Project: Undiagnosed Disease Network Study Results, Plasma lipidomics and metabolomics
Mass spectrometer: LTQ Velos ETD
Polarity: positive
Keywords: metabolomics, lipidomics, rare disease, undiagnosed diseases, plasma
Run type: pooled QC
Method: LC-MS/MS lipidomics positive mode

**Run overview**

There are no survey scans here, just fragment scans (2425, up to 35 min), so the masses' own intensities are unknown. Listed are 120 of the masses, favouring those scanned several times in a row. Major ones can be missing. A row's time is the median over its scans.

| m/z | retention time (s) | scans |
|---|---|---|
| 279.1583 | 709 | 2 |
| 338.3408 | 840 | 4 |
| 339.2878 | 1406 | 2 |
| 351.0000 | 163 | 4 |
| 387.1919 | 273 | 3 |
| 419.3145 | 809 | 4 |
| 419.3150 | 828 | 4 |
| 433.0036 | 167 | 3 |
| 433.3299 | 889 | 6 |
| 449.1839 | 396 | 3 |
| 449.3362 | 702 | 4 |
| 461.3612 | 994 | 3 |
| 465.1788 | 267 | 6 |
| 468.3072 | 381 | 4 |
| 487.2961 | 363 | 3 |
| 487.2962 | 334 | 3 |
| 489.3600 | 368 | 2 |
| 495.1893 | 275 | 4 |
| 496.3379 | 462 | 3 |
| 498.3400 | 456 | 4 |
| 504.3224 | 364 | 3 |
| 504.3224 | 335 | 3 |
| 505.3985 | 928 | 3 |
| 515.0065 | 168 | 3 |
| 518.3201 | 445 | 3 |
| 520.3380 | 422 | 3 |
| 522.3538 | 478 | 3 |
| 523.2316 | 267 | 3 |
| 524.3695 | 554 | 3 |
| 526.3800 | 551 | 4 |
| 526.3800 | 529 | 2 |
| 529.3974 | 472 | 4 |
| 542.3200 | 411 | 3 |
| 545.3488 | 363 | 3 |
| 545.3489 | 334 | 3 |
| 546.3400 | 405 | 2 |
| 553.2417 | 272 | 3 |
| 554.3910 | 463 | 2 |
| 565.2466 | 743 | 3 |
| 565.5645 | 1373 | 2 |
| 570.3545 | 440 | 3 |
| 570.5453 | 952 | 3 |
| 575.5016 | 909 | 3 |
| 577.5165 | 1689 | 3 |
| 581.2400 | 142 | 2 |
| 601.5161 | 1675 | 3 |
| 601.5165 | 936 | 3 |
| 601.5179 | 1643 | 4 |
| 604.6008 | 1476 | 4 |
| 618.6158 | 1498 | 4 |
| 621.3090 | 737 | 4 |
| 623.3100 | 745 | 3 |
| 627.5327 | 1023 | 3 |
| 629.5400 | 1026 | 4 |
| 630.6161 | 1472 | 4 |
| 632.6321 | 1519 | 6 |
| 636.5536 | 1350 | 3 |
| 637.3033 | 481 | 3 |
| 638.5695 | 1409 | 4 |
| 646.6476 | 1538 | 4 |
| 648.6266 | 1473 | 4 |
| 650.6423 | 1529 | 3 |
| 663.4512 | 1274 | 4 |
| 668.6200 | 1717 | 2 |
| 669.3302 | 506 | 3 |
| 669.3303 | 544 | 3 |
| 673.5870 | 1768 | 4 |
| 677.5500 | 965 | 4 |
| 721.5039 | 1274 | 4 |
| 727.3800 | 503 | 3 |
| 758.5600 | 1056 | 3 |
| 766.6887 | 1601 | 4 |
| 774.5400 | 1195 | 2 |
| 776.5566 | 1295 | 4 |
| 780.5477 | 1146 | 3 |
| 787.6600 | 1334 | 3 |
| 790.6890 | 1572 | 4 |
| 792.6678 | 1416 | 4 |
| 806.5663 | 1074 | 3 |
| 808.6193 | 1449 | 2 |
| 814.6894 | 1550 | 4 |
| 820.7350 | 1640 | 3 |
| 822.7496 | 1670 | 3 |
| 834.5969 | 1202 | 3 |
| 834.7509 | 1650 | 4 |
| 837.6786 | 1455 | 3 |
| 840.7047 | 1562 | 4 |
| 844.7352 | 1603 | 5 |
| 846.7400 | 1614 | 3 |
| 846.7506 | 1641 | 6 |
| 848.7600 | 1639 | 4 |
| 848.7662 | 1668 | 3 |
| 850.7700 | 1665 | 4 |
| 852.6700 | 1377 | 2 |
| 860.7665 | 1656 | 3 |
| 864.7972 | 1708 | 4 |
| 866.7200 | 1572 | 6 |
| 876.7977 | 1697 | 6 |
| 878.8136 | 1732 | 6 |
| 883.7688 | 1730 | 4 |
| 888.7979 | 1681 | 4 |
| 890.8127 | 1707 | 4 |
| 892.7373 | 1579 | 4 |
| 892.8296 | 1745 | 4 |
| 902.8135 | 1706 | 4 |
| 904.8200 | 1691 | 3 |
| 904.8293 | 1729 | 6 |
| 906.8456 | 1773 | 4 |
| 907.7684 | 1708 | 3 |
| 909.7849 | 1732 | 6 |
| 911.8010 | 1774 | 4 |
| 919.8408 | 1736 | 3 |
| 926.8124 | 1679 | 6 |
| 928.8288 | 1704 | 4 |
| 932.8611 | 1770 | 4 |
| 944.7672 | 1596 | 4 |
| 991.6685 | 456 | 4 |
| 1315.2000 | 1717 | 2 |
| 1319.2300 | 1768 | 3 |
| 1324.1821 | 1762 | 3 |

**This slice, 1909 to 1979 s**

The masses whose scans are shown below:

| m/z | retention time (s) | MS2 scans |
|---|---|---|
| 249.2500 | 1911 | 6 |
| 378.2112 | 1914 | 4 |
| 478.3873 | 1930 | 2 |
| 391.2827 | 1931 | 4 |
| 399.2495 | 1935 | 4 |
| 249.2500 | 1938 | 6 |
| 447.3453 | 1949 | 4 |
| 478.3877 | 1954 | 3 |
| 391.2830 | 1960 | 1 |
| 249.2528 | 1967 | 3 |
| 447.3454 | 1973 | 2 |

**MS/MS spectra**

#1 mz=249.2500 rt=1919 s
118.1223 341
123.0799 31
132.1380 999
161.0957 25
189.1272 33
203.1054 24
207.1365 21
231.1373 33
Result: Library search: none. Formula: undetermined.

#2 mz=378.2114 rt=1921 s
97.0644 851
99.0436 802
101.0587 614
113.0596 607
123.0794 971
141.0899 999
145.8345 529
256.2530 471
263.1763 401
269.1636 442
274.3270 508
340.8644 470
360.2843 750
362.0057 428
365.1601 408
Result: Ion C17H32NO8+, likely [M+NH4]+ of C17H28O8; structure open. This scan alone may not settle the call. Confidence 0.70.
Fragment ions: 141.0899: C8H13O2+; 123.0794: C8H11O+; 113.0596: C6H9O2+; 101.0587: C5H9O2+; 99.0436: C5H7O2+; 97.0644: C6H9O+

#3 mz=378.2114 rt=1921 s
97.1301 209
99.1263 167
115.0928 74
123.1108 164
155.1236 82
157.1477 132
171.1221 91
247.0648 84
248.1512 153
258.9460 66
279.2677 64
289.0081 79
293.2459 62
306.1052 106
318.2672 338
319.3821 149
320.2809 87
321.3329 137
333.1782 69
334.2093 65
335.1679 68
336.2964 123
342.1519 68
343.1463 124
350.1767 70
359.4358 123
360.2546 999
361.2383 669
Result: Ion formula probably C17H32NO8+. This scan alone may not settle the call.

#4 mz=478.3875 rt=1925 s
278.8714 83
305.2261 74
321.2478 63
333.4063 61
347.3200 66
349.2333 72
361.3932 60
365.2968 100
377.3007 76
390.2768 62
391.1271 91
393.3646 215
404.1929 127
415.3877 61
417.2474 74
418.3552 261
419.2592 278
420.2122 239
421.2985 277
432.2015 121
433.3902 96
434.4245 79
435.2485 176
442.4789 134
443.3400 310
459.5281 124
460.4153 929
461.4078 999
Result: Ion formula probably C29H52NO4+. This scan alone may not settle the call.

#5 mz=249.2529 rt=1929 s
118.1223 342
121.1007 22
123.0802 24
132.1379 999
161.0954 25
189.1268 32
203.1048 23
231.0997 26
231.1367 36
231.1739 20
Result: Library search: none. Formula: undetermined. Low-mass fragments fit 132.1379 C7H18NO+, 118.1223 C6H16NO+.

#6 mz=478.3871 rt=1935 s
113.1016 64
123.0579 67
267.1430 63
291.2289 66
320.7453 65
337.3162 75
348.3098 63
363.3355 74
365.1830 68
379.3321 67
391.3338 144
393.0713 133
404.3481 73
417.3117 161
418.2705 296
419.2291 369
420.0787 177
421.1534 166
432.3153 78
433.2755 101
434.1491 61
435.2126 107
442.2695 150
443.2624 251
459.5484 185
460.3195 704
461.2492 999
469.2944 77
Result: Ion formula probably C29H52NO4+. This scan alone may not settle the call.

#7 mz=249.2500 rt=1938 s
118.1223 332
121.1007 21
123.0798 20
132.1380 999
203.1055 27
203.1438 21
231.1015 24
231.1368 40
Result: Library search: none. Formula: undetermined.

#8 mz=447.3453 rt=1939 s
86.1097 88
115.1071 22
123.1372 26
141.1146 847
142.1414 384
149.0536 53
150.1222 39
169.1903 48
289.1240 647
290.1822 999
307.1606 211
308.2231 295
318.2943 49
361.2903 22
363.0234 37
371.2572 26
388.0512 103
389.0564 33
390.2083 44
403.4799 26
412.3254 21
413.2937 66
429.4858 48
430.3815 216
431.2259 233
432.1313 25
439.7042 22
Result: Ion formula probably C28H47O4+. This scan alone may not settle the call. Much of the strong signal is not assigned to this ion.

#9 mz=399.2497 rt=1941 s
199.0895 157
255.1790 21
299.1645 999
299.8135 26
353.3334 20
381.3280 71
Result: The ion is C18H40O7P+. This scan alone may not settle the call.

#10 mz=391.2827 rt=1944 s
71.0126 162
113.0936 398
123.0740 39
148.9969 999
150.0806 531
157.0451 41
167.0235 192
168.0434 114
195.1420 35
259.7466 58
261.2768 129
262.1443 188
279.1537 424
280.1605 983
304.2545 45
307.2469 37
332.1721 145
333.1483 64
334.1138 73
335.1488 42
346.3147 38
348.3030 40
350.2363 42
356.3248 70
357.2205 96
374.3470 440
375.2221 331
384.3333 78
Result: Ion formula probably C24H39O4+. Much of the strong signal is not assigned to this ion.

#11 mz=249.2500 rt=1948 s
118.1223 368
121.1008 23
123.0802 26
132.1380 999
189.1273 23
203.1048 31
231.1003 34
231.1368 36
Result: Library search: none. Formula: undetermined.

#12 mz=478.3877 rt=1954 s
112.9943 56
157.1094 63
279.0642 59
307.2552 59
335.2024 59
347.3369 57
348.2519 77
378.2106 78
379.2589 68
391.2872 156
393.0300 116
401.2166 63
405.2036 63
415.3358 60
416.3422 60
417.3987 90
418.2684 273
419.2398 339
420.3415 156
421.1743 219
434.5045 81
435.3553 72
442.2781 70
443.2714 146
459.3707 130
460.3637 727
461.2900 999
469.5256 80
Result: The ion is C29H52NO4+. This scan alone may not settle the call.

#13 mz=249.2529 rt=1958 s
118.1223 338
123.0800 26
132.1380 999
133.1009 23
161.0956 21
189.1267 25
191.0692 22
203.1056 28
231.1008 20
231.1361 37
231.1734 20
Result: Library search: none. Formula: undetermined. Low-mass fragments fit 132.1380 C7H18NO+, 118.1223 C6H16NO+.

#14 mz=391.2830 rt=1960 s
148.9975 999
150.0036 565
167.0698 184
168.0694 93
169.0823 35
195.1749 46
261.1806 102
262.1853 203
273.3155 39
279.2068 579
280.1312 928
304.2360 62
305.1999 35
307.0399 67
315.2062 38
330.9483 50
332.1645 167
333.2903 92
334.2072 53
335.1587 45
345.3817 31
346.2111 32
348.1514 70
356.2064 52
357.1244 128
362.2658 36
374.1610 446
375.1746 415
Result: Ion formula probably C24H39O4+. Much of the strong signal is not assigned to this ion.

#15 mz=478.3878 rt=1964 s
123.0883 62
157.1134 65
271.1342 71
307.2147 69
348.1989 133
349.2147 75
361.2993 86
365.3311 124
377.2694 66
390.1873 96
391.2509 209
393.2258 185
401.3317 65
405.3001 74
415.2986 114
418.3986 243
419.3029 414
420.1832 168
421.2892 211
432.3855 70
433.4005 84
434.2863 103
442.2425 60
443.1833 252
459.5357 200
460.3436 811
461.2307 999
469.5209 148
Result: Ion formula probably C29H52NO4+.

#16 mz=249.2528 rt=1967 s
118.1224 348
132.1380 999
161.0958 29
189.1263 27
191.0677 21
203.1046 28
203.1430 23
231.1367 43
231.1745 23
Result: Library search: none. Formula: undetermined. Low-mass fragments fit 132.1380 C7H18NO+, 118.1224 C6H16NO+.

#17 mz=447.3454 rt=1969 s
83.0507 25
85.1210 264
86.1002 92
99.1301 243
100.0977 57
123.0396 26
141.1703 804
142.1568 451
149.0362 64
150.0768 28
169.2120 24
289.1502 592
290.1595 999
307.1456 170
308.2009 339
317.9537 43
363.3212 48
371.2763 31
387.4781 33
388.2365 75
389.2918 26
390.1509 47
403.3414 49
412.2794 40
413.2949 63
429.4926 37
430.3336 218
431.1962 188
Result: Ion formula probably C28H47O4+. This scan alone may not settle the call. Much of the strong signal is not assigned to this ion.

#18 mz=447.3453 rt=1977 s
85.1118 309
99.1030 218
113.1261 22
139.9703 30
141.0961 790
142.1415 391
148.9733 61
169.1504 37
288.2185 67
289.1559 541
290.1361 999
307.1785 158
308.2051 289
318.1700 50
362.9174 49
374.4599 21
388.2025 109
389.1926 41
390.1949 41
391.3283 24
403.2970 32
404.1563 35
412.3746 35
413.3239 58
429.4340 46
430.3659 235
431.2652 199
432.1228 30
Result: Ion formula probably C28H47O4+. This scan alone may not settle the call. Much of the strong signal is not assigned to this ion.

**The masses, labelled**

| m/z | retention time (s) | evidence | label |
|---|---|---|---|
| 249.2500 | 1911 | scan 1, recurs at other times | unlabelled (perhaps background, or a peak's tail) |
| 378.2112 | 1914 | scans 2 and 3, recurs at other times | probably C17H28O8 [M+NH4]+ (perhaps background, or a peak's tail) |
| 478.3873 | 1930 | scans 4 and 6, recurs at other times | tentatively C29H52NO4+ (perhaps background, or a peak's tail) |
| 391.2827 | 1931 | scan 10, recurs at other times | tentatively C24H39O4+ (the spectrum may be mixed) (perhaps background, or a peak's tail) |
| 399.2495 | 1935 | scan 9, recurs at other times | probably C18H40O7P+ (perhaps background, or a peak's tail) |
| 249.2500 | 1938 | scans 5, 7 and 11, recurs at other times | unlabelled (perhaps background, or a peak's tail) |
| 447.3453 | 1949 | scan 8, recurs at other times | tentatively C28H47O4+ (the spectrum may be mixed) (perhaps background, or a peak's tail) |
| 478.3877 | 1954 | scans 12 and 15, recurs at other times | probably C29H52NO4+ (perhaps background, or a peak's tail) |
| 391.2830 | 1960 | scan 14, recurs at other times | tentatively C24H39O4+ (the spectrum may be mixed) (perhaps background, or a peak's tail) |
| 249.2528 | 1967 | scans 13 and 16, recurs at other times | unlabelled (perhaps background, or a peak's tail) |
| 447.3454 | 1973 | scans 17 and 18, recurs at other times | tentatively C28H47O4+ (the spectrum may be mixed) (perhaps background, or a peak's tail) |